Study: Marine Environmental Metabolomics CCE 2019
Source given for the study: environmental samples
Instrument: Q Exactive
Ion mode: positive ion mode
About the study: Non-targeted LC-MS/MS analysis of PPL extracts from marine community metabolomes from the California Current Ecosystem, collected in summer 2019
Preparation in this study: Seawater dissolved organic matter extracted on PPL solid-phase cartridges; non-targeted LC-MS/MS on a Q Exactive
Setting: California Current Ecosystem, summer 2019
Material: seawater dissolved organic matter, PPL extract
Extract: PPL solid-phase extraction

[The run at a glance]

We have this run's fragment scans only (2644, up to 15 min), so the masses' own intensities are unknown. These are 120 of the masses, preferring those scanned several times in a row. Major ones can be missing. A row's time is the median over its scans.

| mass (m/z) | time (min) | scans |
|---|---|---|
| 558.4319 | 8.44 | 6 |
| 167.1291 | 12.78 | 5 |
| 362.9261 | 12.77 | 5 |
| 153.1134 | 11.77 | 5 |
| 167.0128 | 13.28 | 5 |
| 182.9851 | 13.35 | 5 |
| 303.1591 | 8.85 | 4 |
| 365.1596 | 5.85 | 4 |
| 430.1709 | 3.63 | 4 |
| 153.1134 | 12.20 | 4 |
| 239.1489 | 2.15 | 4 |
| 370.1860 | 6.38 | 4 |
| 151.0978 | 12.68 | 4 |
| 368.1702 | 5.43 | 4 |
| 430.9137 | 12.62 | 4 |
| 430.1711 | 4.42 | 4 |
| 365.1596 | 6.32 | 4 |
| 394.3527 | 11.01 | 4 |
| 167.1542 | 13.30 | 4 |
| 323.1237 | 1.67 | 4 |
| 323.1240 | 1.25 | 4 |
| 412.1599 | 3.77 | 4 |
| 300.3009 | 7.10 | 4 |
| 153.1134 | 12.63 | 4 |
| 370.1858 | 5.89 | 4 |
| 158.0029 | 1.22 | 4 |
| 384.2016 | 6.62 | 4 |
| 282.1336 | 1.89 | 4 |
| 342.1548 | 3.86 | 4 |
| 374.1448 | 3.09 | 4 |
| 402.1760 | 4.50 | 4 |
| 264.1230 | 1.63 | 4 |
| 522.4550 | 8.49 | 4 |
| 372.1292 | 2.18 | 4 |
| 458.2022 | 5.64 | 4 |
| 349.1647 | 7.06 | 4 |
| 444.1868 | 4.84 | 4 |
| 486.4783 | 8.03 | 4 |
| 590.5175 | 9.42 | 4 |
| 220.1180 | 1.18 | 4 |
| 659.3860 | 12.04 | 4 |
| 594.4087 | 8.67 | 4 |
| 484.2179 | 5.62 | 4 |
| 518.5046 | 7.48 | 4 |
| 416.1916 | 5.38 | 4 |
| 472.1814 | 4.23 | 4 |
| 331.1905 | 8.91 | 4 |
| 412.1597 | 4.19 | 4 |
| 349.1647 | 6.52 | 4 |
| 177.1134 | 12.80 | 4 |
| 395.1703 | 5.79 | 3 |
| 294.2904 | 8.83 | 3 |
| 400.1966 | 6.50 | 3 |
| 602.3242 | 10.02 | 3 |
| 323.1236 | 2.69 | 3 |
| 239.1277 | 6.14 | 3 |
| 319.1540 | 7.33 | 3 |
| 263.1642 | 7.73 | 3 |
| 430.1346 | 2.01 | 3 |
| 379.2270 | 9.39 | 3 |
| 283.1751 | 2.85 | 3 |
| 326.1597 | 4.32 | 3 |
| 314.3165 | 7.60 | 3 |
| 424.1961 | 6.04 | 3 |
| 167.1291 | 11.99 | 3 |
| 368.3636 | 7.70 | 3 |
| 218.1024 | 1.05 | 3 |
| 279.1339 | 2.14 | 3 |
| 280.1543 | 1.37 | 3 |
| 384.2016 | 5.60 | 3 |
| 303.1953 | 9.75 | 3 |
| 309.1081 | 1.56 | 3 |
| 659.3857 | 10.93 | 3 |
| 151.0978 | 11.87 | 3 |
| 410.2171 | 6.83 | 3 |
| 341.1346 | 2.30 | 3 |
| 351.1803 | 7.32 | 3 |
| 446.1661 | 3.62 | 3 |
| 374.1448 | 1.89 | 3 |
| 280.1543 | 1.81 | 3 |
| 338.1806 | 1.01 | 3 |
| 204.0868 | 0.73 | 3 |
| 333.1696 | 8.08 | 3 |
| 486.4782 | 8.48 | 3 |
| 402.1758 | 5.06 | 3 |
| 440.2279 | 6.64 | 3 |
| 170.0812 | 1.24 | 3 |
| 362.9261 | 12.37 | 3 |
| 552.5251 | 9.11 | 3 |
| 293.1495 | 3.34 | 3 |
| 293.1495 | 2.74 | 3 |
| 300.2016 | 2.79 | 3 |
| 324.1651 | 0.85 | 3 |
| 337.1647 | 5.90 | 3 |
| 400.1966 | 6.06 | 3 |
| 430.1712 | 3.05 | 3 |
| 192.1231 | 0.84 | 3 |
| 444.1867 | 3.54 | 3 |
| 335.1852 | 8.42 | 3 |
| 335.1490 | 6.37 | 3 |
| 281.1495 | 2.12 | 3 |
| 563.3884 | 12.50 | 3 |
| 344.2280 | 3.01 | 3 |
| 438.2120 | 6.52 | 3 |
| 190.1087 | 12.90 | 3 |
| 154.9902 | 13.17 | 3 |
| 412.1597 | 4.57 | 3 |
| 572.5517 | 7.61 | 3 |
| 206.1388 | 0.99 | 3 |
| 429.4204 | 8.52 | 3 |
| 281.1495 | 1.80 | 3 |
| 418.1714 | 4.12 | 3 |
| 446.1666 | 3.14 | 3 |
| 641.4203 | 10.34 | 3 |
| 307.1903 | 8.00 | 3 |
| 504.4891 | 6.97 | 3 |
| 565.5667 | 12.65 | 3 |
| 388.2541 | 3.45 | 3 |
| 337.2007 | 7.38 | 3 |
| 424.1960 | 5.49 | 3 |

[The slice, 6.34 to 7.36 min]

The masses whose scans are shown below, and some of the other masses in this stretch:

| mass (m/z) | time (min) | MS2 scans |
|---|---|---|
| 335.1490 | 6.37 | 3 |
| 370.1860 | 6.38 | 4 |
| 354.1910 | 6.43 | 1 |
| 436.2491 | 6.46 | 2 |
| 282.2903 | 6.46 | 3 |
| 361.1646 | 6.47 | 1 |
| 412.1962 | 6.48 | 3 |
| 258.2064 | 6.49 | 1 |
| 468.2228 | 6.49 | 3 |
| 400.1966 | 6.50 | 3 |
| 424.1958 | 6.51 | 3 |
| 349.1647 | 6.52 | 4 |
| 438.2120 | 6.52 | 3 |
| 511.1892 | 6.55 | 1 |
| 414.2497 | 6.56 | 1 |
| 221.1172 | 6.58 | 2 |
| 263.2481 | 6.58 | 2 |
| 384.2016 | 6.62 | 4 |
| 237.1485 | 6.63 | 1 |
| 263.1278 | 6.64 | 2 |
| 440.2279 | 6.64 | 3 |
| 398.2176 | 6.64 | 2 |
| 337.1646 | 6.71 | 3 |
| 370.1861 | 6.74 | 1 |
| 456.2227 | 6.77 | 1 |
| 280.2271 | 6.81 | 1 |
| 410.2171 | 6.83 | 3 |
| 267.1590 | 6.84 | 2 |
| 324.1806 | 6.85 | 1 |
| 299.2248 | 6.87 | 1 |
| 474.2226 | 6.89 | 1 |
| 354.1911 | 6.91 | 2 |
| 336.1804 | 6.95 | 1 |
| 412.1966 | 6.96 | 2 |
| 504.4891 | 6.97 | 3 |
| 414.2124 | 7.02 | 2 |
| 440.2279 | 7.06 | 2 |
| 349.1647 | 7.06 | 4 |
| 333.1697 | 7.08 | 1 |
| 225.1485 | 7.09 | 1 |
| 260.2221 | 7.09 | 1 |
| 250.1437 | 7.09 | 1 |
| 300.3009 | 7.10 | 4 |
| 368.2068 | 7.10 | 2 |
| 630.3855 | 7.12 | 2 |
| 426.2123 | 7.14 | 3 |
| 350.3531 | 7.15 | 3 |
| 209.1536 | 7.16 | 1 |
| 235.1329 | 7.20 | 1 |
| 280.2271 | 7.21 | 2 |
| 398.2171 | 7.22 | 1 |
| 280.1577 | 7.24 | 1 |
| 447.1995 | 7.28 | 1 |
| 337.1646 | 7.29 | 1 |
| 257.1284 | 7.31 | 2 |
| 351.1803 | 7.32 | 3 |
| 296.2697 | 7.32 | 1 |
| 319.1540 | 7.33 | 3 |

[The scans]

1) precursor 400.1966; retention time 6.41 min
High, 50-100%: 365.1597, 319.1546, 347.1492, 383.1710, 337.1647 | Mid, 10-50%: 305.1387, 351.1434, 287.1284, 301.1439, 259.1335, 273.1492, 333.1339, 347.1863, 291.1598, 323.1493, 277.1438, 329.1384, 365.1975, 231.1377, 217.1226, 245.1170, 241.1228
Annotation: Likely formula C19H26O8 ([M+NH4]+, ion C19H30NO8+).
Assigned peaks:
- m/z 383.1710 C19H27O8+ (NH3 lost)
- m/z 365.1597 C19H25O7+ (H2O + NH3 lost)
- m/z 347.1492 C19H23O6+ (2 H2O + NH3 lost)
- m/z 337.1647 C18H25O6+ (CH5NO2 lost)
- m/z 333.1339 C18H21O6+
- m/z 329.1384 C19H21O5+
- m/z 323.1493 C17H23O6+ (C2H7NO2 lost)
- m/z 319.1546 C18H23O5+
- m/z 305.1387 C17H21O5+
- m/z 301.1439 C18H21O4+
- m/z 291.1598 C17H23O4+ (C2H7NO4 lost)
- m/z 287.1284 C17H19O4+
- m/z 277.1438 C16H21O4+ (C3H9NO4 lost)
- m/z 273.1492 C17H21O3+
- m/z 259.1335 C16H19O3+
- m/z 241.1228 C16H17O2+
- m/z 231.1377 C15H19O2+ (C4H11NO6 lost)
- m/z 217.1226 C14H17O2+ (C5H13NO6 lost)

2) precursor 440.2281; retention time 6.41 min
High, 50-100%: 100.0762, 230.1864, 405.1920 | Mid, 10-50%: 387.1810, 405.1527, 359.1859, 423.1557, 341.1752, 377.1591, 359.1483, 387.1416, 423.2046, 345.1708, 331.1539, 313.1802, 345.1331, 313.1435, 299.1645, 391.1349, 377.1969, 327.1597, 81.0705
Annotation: The ion is C22H34NO8+.
Assigned peaks:
- m/z 405.1920 C22H29O7+ (H2O + NH3 lost)
- m/z 387.1810 C22H27O6+ (2 H2O + NH3 lost)
- m/z 377.1969 C21H29O6+ (CH5NO2 lost)
- m/z 359.1859 C21H27O5+
- m/z 345.1708 C20H25O5+
- m/z 341.1752 C21H25O4+
- m/z 327.1597 C20H23O4+
- m/z 313.1802 C20H25O3+
- m/z 313.1435 C19H21O4+
- m/z 299.1645 C19H23O3+
- m/z 81.0705 C6H9+

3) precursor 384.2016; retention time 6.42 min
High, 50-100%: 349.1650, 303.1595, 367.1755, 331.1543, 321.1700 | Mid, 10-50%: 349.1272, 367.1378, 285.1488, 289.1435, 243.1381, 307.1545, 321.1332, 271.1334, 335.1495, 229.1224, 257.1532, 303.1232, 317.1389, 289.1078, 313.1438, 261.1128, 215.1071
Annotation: Likely formula C19H26O7 ([M+NH4]+, ion C19H30NO7+).
Assigned peaks:
- m/z 367.1755 C19H27O7+ (NH3 lost)
- m/z 349.1650 C19H25O6+ (H2O + NH3 lost)
- m/z 335.1495 C18H23O6+
- m/z 331.1543 C19H23O5+ (2 H2O + NH3 lost)
- m/z 321.1700 C18H25O5+ (CH5NO2 lost)
- m/z 317.1389 C18H21O5+
- m/z 313.1438 C19H21O4+
- m/z 307.1545 C17H23O5+ (C2H7NO2 lost)
- m/z 303.1595 C18H23O4+
- m/z 303.1232 C17H19O5+
- m/z 289.1435 C17H21O4+
- m/z 289.1078 C16H17O5+
- m/z 285.1488 C18H21O3+
- m/z 271.1334 C17H19O3+
- m/z 243.1381 C16H19O2+

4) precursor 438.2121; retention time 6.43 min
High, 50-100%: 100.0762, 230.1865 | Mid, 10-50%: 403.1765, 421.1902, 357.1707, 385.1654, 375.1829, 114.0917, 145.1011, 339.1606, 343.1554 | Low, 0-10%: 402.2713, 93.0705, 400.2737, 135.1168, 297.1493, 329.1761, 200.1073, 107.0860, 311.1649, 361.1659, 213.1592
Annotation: The ion is C22H32NO8+.
Assigned peaks:
- m/z 403.1765 C22H27O7+ (H2O + NH3 lost)
- m/z 385.1654 C22H25O6+ (2 H2O + NH3 lost)
- m/z 361.1659 C20H25O6+ (C2H7NO2 lost)
- m/z 357.1707 C21H25O5+
- m/z 343.1554 C20H23O5+
- m/z 339.1606 C21H23O4+
- m/z 329.1761 C20H25O4+ (C2H7NO4 lost)
- m/z 311.1649 C20H23O3+
- m/z 297.1493 C19H21O3+
- m/z 200.1073 C13H14NO+
- m/z 135.1168 C10H15+
- m/z 107.0860 C8H11+
- m/z 93.0705 C7H9+

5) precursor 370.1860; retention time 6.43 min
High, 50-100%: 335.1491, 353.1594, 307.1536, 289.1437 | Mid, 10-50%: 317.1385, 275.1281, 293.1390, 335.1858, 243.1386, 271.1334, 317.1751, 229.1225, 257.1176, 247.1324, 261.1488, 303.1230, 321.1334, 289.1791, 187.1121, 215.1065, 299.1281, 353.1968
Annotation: Likely formula C18H24O7 ([M+NH4]+, ion C18H28NO7+).
Assigned peaks:
- m/z 335.1491 C18H23O6+ (H2O + NH3 lost)
- m/z 321.1334 C17H21O6+
- m/z 317.1385 C18H21O5+ (2 H2O + NH3 lost)
- m/z 303.1230 C17H19O5+
- m/z 299.1281 C18H19O4+
- m/z 293.1390 C16H21O5+ (C2H7NO2 lost)
- m/z 289.1437 C17H21O4+
- m/z 275.1281 C16H19O4+
- m/z 271.1334 C17H19O3+
- m/z 261.1488 C16H21O3+ (C2H7NO4 lost)
- m/z 257.1176 C16H17O3+
- m/z 243.1386 C16H19O2+
- m/z 229.1225 C15H17O2+
- m/z 187.1121 C13H15O+ (C5H13NO6 lost)

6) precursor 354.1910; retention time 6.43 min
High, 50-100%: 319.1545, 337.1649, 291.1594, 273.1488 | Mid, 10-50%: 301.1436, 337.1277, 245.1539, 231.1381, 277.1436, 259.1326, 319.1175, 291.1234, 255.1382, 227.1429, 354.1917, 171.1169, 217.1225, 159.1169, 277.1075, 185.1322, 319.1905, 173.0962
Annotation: Likely formula C18H24O6 ([M+NH4]+, ion C18H28NO6+).
Assigned peaks:
- m/z 354.1917 precursor
- m/z 337.1649 C18H25O6+ (NH3 lost)
- m/z 319.1545 C18H23O5+ (H2O + NH3 lost)
- m/z 301.1436 C18H21O4+ (2 H2O + NH3 lost)
- m/z 291.1594 C17H23O4+ (CH5NO2 lost)
- m/z 291.1234 C16H19O5+
- m/z 277.1436 C16H21O4+ (C2H7NO2 lost)
- m/z 277.1075 C15H17O5+
- m/z 273.1488 C17H21O3+
- m/z 255.1382 C17H19O2+
- m/z 245.1539 C16H21O2+ (C2H7NO4 lost)
- m/z 231.1381 C15H19O2+ (C3H9NO4 lost)
- m/z 227.1429 C16H19O+
- m/z 217.1225 C14H17O2+ (C4H11NO4 lost)
- m/z 185.1322 C14H17+ (C4H11NO6 lost)
- m/z 173.0962 C12H13O+ (C6H15NO5 lost)
- m/z 171.1169 C13H15+ (C5H13NO6 lost)
- m/z 159.1169 C12H15+ (C6H13NO6 lost)

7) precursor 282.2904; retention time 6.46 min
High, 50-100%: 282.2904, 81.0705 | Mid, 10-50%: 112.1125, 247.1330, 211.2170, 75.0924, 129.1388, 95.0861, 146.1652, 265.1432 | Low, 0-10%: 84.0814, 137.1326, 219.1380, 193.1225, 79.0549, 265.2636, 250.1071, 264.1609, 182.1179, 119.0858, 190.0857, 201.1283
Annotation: Likely formula C17H35N3 ([M+H]+, ion C17H36N3+).
Candidates for C17H35N3 [M+H]+, with the chance of each:
- CC(C)=CCCC(C)=CCNCCCNCCCCN (in silico) (0.08)
- CC(C)=CCCC(C)=CCNCCCCNCCCN (in silico) (0.06)
- something else (0.86)
Assigned peaks:
- m/z 282.2904 precursor
- m/z 211.2170 C13H27N2+ (C4H9N lost)
- m/z 146.1652 C7H20N3+ (C10H16 lost)
- m/z 137.1326 C10H17+ (C7H19N3 lost)
- m/z 129.1388 C7H17N2+ (C10H19N lost)
- m/z 112.1125 C7H14N+ (C10H22N2 lost)
- m/z 95.0861 C7H11+ (C10H25N3 lost)
- m/z 84.0814 C5H10N+ (C12H26N2 lost)
- m/z 81.0705 C6H9+
- m/z 79.0549 C6H7+
- m/z 75.0924 C3H11N2+

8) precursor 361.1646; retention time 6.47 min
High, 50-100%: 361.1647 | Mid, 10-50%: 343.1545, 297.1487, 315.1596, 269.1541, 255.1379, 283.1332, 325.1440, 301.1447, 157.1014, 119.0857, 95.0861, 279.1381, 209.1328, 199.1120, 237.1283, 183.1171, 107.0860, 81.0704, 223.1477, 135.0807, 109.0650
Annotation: The ion is C20H25O6+.
Assigned peaks:
- m/z 361.1647 precursor
- m/z 343.1545 C20H23O5+ (H2O lost)
- m/z 325.1440 C20H21O4+ (2 H2O lost)
- m/z 315.1596 C19H23O4+ (CH2O2 lost)
- m/z 301.1447 C18H21O4+ (C2H4O2 lost)
- m/z 297.1487 C19H21O3+ (CH2O2 + H2O lost)
- m/z 283.1332 C18H19O3+ (C2H6O3 lost)
- m/z 279.1381 C19H19O2+
- m/z 269.1541 C18H21O2+ (C2H4O4 lost)
- m/z 255.1379 C17H19O2+ (C3H6O4 lost)
- m/z 237.1283 C17H17O+ (C3H8O5 lost)
- m/z 209.1328 C16H17+ (C4H8O6 lost)
- m/z 199.1120 C14H15O+ (C6H10O5 lost)
- m/z 183.1171 C14H15+ (C6H10O6 lost)
- m/z 157.1014 C12H13+
- m/z 135.0807 C9H11O+
- m/z 119.0857 C9H11+
- m/z 109.0650 C7H9O+
- m/z 107.0860 C8H11+
- m/z 95.0861 C7H11+
- m/z 81.0704 C6H9+

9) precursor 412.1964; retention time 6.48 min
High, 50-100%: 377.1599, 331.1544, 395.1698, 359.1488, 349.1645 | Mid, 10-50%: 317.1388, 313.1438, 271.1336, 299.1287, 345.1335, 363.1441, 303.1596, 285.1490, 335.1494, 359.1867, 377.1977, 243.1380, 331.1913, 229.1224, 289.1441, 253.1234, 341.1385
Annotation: Likely formula C20H26O8 ([M+NH4]+, ion C20H30NO8+).
Assigned peaks:
- m/z 377.1599 C20H25O7+ (H2O + NH3 lost)
- m/z 363.1441 C19H23O7+
- m/z 345.1335 C19H21O6+
- m/z 341.1385 C20H21O5+
- m/z 335.1494 C18H23O6+ (C2H7NO2 lost)
- m/z 331.1544 C19H23O5+
- m/z 317.1388 C18H21O5+
- m/z 313.1438 C19H21O4+
- m/z 303.1596 C18H23O4+ (C2H7NO4 lost)
- m/z 299.1287 C18H19O4+
- m/z 289.1441 C17H21O4+ (C3H9NO4 lost)
- m/z 285.1490 C18H21O3+
- m/z 271.1336 C17H19O3+
- m/z 253.1234 C17H17O2+
- m/z 243.1380 C16H19O2+ (C4H11NO6 lost)
- m/z 229.1224 C15H17O2+ (C5H13NO6 lost)

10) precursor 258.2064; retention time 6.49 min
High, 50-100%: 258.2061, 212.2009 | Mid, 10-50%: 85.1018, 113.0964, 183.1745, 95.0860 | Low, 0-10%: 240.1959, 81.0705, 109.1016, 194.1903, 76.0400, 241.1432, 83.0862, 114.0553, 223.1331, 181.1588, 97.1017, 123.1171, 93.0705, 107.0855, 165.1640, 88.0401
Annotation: Likely formula C14H27NO3 ([M+H]+, ion C14H28NO3+). Likely class: Carboxylic acids and derivatives.
Candidates for C14H27NO3 [M+H]+, with the chance of each:
- CCCCCCC(=O)CCCCCNCC(=O)O (in silico) (0.13)
- something else (0.87)
Assigned peaks:
- m/z 258.2061 precursor
- m/z 240.1959 C14H26NO2+ (H2O lost)
- m/z 212.2009 C13H26NO+ (CH2O2 lost)
- m/z 194.1903 C13H24N+ (CH2O2 + H2O lost)
- m/z 183.1745 C12H23O+ (C2H5NO2 lost)
- m/z 113.0964 C7H13O+ (C7H15NO2 lost)
- m/z 109.1016 C8H13+ (C6H15NO3 lost)
- m/z 95.0860 C7H11+ (C7H17NO3 lost)
- m/z 85.1018 C6H13+ (C8H15NO3 lost)
- m/z 81.0705 C6H9+ (C8H19NO3 lost)

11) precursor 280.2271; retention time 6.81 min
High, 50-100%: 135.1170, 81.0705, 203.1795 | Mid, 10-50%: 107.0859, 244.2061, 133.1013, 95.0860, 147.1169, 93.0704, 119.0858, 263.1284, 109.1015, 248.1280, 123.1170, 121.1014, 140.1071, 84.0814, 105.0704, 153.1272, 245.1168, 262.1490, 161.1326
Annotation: The ion is C17H30NO2+. Likely class: Prenol lipids.
Assigned peaks:
- m/z 244.2061 C17H26N+ (2 H2O lost)
- m/z 203.1795 C15H23+ (C2H7NO2 lost)
- m/z 161.1326 C12H17+ (C5H13NO2 lost)
- m/z 153.1272 C10H17O+ (C7H13NO lost)
- m/z 147.1169 C11H15+ (C6H15NO2 lost)
- m/z 140.1071 C8H14NO+ (C9H16O lost)
- m/z 135.1170 C10H15+ (C7H15NO2 lost)
- m/z 123.1170 C9H15+ (C8H15NO2 lost)
- m/z 119.0858 C9H11+ (C8H19NO2 lost)
- m/z 109.1015 C8H13+ (C9H17NO2 lost)
- m/z 107.0859 C8H11+ (C9H19NO2 lost)
- m/z 105.0704 C8H9+ (C9H21NO2 lost)
- m/z 95.0860 C7H11+ (C10H19NO2 lost)
- m/z 93.0704 C7H9+ (C10H21NO2 lost)
- m/z 84.0814 C5H10N+ (C12H20O2 lost)
- m/z 81.0705 C6H9+ (C11H21NO2 lost)

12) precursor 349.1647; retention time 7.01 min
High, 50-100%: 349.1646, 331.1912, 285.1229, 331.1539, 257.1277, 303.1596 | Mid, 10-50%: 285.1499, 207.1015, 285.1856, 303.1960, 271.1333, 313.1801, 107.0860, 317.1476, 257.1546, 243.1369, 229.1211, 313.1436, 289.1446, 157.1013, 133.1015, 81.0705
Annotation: Likely formula C19H24O6 ([M+H]+, ion C19H25O6+).
Assigned peaks:
- m/z 349.1646 precursor
- m/z 313.1436 C19H21O4+ (2 H2O lost)
- m/z 303.1596 C18H23O4+ (CH2O2 lost)
- m/z 289.1446 C17H21O4+ (C2H4O2 lost)
- m/z 285.1499 C18H21O3+ (CH2O2 + H2O lost)
- m/z 271.1333 C17H19O3+ (C2H6O3 lost)
- m/z 257.1546 C17H21O2+ (C2H4O4 lost)
- m/z 207.1015 C12H15O3+ (C7H10O3 lost)
- m/z 157.1013 C12H13+ (C7H12O6 lost)
- m/z 107.0860 C8H11+
- m/z 81.0705 C6H9+

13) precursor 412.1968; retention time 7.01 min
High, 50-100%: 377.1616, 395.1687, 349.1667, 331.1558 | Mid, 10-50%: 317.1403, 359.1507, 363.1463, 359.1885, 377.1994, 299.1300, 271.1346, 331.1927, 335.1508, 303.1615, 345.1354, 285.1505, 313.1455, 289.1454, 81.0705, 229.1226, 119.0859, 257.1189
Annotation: Likely formula C20H26O8 ([M+NH4]+, ion C20H30NO8+). This scan alone may not settle the call.
Assigned peaks:
- m/z 377.1616 C20H25O7+ (H2O + NH3 lost)
- m/z 359.1507 C20H23O6+ (2 H2O + NH3 lost)
- m/z 349.1667 C19H25O6+ (CH5NO2 lost)
- m/z 345.1354 C19H21O6+
- m/z 335.1508 C18H23O6+ (C2H7NO2 lost)
- m/z 331.1558 C19H23O5+
- m/z 317.1403 C18H21O5+
- m/z 271.1346 C17H19O3+
- m/z 229.1226 C15H17O2+ (C5H13NO6 lost)
- m/z 119.0859 C9H11+
- m/z 81.0705 C6H9+

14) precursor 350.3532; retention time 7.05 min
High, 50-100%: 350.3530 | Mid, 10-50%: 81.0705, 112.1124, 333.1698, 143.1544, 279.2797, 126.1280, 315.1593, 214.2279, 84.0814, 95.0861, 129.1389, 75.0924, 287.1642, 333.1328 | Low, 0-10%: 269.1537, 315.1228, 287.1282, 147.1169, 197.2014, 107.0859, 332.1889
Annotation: Tentatively CC(C)=CCCC(C)=CCCC(C)=CCNCCCNCCCCN or a related isomer (C22H43N3, [M+H]+).
Assigned peaks:
- m/z 350.3530 precursor
- m/z 279.2797 C18H35N2+ (C4H9N lost)
- m/z 214.2279 C12H28N3+ (C10H16 lost)
- m/z 197.2014 C12H25N2+ (C10H19N lost)
- m/z 147.1169 C11H15+
- m/z 143.1544 C8H19N2+
- m/z 129.1389 C7H17N2+
- m/z 126.1280 C8H16N+
- m/z 112.1124 C7H14N+
- m/z 107.0859 C8H11+
- m/z 95.0861 C7H11+
- m/z 84.0814 C5H10N+
- m/z 81.0705 C6H9+
- m/z 75.0924 C3H11N2+

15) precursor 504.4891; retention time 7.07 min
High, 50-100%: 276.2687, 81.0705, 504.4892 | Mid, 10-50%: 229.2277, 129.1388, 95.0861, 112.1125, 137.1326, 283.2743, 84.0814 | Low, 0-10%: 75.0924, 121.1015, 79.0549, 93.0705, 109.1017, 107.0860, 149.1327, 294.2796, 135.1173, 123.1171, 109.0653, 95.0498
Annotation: Ion formula probably C32H62N3O+. This ion alone may not settle the call.
Assigned peaks:
- m/z 504.4892 precursor
- m/z 294.2796 C19H36NO+
- m/z 276.2687 C19H34N+
- m/z 229.2277 C13H29N2O+
- m/z 149.1327 C11H17+
- m/z 137.1326 C10H17+
- m/z 129.1388 C7H17N2+
- m/z 112.1125 C7H14N+
- m/z 109.1017 C8H13+
- m/z 107.0860 C8H11+
- m/z 95.0861 C7H11+
- m/z 93.0705 C7H9+
- m/z 84.0814 C5H10N+
- m/z 81.0705 C6H9+
- m/z 79.0549 C6H7+
- m/z 75.0924 C3H11N2+

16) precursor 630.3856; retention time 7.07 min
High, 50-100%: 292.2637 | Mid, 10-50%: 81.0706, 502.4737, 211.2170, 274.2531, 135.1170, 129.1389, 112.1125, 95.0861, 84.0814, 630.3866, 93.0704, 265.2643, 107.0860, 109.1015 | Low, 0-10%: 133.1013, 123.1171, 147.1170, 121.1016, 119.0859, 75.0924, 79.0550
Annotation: Candidate ion formulas, none certain: C33H52N5O7+ 0.14. By mass alone: 147.1170 C11H15+, 135.1170 C10H15+, 129.1389 C7H17N2+, 123.1171 C9H15+, 119.0859 C9H11+, 112.1125 C7H14N+, 109.1015 C8H13+, 107.0860 C8H11+, 95.0861 C7H11+, 93.0704 C7H9+, 84.0814 C5H10N+, 81.0706 C6H9+, 79.0550 C6H7+, 75.0924 C3H11N2+. Commonly read as 84.0814 (lysine or pipecolate immonium), though other structures fit.

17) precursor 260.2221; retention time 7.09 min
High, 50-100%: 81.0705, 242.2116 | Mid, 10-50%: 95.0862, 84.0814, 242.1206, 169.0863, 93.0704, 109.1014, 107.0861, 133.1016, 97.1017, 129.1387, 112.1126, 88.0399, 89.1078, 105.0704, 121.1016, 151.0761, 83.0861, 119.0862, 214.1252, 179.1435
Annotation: The ion is C14H30NO3+.
Assigned peaks:
- m/z 242.2116 C14H28NO2+ (H2O lost)
- m/z 179.1435 C12H19O+
- m/z 119.0862 C9H11+
- m/z 112.1126 C7H14N+ (C7H16O3 lost)
- m/z 109.1014 C8H13+
- m/z 107.0861 C8H11+
- m/z 105.0704 C8H9+
- m/z 97.1017 C7H13+ (C7H17NO3 lost)
- m/z 95.0862 C7H11+
- m/z 93.0704 C7H9+
- m/z 88.0399 C3H6NO2+ (C11H24O lost)
- m/z 84.0814 C5H10N+ (C9H20O3 lost)
- m/z 83.0861 C6H11+ (C8H19NO3 lost)
- m/z 81.0705 C6H9+

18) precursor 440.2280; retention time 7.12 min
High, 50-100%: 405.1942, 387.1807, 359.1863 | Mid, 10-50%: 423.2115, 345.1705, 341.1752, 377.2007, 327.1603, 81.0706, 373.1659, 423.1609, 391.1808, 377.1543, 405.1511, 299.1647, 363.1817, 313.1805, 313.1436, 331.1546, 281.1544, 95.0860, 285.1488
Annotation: Likely formula C22H30O8 ([M+NH4]+, ion C22H34NO8+).
Assigned peaks:
- m/z 387.1807 C22H27O6+ (2 H2O + NH3 lost)
- m/z 373.1659 C21H25O6+
- m/z 363.1817 C20H27O6+ (C2H7NO2 lost)
- m/z 359.1863 C21H27O5+
- m/z 345.1705 C20H25O5+
- m/z 341.1752 C21H25O4+
- m/z 331.1546 C19H23O5+
- m/z 327.1603 C20H23O4+
- m/z 313.1805 C20H25O3+
- m/z 313.1436 C19H21O4+
- m/z 299.1647 C19H23O3+
- m/z 281.1544 C19H21O2+
- m/z 95.0860 C7H11+
- m/z 81.0706 C6H9+

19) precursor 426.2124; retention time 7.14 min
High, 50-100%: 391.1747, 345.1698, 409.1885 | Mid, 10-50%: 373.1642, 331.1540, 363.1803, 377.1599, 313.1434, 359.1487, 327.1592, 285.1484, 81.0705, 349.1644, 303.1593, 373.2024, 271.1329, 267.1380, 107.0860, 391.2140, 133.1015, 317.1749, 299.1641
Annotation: Likely formula C21H28O8 ([M+NH4]+, ion C21H32NO8+).

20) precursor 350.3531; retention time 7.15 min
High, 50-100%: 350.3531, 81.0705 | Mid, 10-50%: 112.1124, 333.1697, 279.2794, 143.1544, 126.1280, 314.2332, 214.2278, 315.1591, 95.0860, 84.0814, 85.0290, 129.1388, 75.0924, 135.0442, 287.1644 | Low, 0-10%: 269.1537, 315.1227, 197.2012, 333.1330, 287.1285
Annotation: Likely formula C22H43N3 ([M+H]+, ion C22H44N3+). This scan alone may not settle the call.
Assigned peaks:
- m/z 350.3531 precursor
- m/z 279.2794 C18H35N2+ (C4H9N lost)
- m/z 214.2278 C12H28N3+ (C10H16 lost)
- m/z 197.2012 C12H25N2+ (C10H19N lost)
- m/z 143.1544 C8H19N2+
- m/z 129.1388 C7H17N2+
- m/z 126.1280 C8H16N+
- m/z 112.1124 C7H14N+
- m/z 95.0860 C7H11+
- m/z 84.0814 C5H10N+
- m/z 81.0705 C6H9+
- m/z 75.0924 C3H11N2+

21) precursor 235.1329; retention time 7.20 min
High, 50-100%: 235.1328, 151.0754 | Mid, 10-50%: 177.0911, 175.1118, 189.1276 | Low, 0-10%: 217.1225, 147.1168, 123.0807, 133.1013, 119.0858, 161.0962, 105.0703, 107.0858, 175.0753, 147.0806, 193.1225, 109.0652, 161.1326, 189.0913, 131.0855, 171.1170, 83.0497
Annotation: Level 3: related to the [M+H]+ ion of Alloalantolactone, C=C1C(=O)OC2CC3(C)CCCC(C)=C3CC12, with +O -CH2 (+1.9793 Da). (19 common, 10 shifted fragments) Likely C14H18O3, observed as [M+H]+. The link is tentative.
Assigned peaks:
- m/z 235.1328 precursor
- m/z 217.1225 C14H17O2+ (H2O lost)
- m/z 189.1276 C13H17O+ (CH2O2 lost)
- m/z 189.0913 C12H13O2+ (C2H6O lost)
- m/z 177.0911 C11H13O2+ (C3H6O lost)
- m/z 175.0753 C11H11O2+ (C3H8O lost)
- m/z 161.1326 C12H17+ (C2H2O3 lost)
- m/z 161.0962 C11H13O+ (C3H6O2 lost)
- m/z 151.0754 C9H11O2+ (C5H8O lost)
- m/z 147.1168 C11H15+ (C3H4O3 lost)
- m/z 147.0806 C10H11O+ (C4H8O2 lost)
- m/z 131.0855 C10H11+ (C4H8O3 lost)
- m/z 123.0807 C8H11O+ (C6H8O2 lost)
- m/z 119.0858 C9H11+ (C5H8O3 lost)
- m/z 109.0652 C7H9O+ (C7H10O2 lost)
- m/z 107.0858 C8H11+ (C6H8O3 lost)
- m/z 105.0703 C8H9+ (C6H10O3 lost)
- m/z 83.0497 C5H7O+ (C9H12O2 lost)

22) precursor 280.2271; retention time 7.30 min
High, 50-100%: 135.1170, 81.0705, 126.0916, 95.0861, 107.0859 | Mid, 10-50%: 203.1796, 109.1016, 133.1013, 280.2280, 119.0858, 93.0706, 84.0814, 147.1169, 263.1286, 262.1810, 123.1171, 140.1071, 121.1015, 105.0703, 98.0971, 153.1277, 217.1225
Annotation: The ion is C17H30NO2+.
Assigned peaks:
- m/z 280.2280 precursor
- m/z 203.1796 C15H23+ (C2H7NO2 lost)
- m/z 153.1277 C10H17O+ (C7H13NO lost)
- m/z 147.1169 C11H15+ (C6H15NO2 lost)
- m/z 140.1071 C8H14NO+ (C9H16O lost)
- m/z 135.1170 C10H15+ (C7H15NO2 lost)
- m/z 126.0916 C7H12NO+ (C10H18O lost)
- m/z 123.1171 C9H15+ (C8H15NO2 lost)
- m/z 119.0858 C9H11+ (C8H19NO2 lost)
- m/z 109.1016 C8H13+ (C9H17NO2 lost)
- m/z 107.0859 C8H11+ (C9H19NO2 lost)
- m/z 105.0703 C8H9+ (C9H21NO2 lost)
- m/z 98.0971 C6H12N+ (C11H18O2 lost)
- m/z 95.0861 C7H11+ (C10H19NO2 lost)
- m/z 93.0706 C7H9+ (C10H21NO2 lost)
- m/z 84.0814 C5H10N+ (C12H20O2 lost)
- m/z 81.0705 C6H9+ (C11H21NO2 lost)

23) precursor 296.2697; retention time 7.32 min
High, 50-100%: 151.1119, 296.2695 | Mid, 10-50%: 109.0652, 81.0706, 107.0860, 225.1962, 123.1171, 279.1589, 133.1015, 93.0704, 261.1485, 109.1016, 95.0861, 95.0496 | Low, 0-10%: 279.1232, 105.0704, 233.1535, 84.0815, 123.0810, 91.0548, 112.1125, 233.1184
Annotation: C17H34N3O+ fits the precursor's mass; [M+H]+ of C17H33N3O. Structure not assigned.
Assigned peaks:
- m/z 296.2695 precursor
- m/z 225.1962 C13H25N2O+ (C4H9N lost)
- m/z 151.1119 C10H15O+ (C7H19N3 lost)
- m/z 123.1171 C9H15+ (C8H19N3O lost)
- m/z 123.0810 C8H11O+ (C9H23N3 lost)
- m/z 112.1125 C7H14N+ (C10H20N2O lost)
- m/z 109.1016 C8H13+ (C9H21N3O lost)
- m/z 109.0652 C7H9O+ (C10H25N3 lost)
- m/z 107.0860 C8H11+ (C9H23N3O lost)
- m/z 105.0704 C8H9+
- m/z 95.0861 C7H11+
- m/z 95.0496 C6H7O+
- m/z 93.0704 C7H9+
- m/z 91.0548 C7H7+
- m/z 84.0815 C5H10N+
- m/z 81.0706 C6H9+

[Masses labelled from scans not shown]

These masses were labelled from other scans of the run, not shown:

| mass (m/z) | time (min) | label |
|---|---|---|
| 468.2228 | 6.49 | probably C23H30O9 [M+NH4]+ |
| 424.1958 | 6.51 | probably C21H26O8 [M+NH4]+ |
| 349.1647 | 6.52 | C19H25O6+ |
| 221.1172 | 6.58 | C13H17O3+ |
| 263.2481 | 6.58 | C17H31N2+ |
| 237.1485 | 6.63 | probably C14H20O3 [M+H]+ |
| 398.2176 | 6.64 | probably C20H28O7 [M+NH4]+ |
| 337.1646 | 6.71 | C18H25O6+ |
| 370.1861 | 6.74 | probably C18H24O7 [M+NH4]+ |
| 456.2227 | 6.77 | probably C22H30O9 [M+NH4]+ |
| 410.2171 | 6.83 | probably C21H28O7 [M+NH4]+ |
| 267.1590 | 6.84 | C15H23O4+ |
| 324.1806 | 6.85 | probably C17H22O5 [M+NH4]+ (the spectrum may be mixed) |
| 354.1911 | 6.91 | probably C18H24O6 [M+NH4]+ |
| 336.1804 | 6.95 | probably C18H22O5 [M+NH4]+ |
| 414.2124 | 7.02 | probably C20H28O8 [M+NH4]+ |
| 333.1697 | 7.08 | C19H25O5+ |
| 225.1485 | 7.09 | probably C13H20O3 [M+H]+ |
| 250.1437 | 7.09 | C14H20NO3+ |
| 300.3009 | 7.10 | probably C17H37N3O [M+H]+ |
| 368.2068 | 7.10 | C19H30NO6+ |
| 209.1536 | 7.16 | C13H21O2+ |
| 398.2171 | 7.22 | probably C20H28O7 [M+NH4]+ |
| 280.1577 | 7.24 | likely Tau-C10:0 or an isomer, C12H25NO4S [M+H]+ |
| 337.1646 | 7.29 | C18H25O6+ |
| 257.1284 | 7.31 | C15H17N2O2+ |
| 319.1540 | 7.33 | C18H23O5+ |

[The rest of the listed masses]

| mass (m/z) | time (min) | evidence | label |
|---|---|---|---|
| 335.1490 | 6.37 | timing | probably [M+H-H2O]+ of the molecule that gives 370.1860 (C18H24O7) |
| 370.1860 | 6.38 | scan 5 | probably C18H24O7 [M+NH4]+ |
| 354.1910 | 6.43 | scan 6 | probably C18H24O6 [M+NH4]+ |
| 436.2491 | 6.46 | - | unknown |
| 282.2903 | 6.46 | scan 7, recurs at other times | probably C17H35N3 [M+H]+ (perhaps background, or a peak's tail) |
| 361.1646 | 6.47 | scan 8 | C20H25O6+ |
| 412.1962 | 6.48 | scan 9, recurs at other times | probably C20H26O8 [M+NH4]+ (perhaps background, or a peak's tail) |
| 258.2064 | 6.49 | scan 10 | probably C14H27NO3 [M+H]+ |
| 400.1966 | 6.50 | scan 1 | probably C19H26O8 [M+NH4]+ |
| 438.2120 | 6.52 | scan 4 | C22H32NO8+ |
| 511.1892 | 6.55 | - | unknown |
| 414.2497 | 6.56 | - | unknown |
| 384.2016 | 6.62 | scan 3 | probably C19H26O7 [M+NH4]+ |
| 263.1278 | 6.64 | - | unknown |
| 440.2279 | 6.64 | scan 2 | C22H34NO8+ |
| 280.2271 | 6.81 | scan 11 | C17H30NO2+ |
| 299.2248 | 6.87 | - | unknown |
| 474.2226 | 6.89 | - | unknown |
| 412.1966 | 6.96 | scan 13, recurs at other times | probably C20H26O8 [M+NH4]+ (perhaps background, or a peak's tail) |
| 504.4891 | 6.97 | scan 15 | tentatively C32H62N3O+ |
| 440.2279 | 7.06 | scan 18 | probably C22H30O8 [M+NH4]+ |
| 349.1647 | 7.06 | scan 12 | probably C19H24O6 [M+H]+ |
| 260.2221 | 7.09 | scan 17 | C14H30NO3+ |
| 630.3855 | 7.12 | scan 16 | unknown |
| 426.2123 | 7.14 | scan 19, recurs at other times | probably C21H28O8 [M+NH4]+ (perhaps background, or a peak's tail) |
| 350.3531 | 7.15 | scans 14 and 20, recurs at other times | tentatively CC(C)=CCCC(C)=CCCC(C)=CCNCCCNCCCCN or an isomer, C22H43N3 [M+H]+ (perhaps background, or a peak's tail) |
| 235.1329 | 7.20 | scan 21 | probably C14H18O3 [M+H]+ |
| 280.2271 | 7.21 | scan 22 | C17H30NO2+ |
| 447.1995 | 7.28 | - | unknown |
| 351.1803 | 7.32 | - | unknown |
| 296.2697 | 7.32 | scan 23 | probably C17H33N3O [M+H]+ |

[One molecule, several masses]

- At 6.38 min, 2 masses probably come from one molecule, C18H24O7: 370.1860 [M+NH4]+ and 335.1490 [M+H-H2O]+.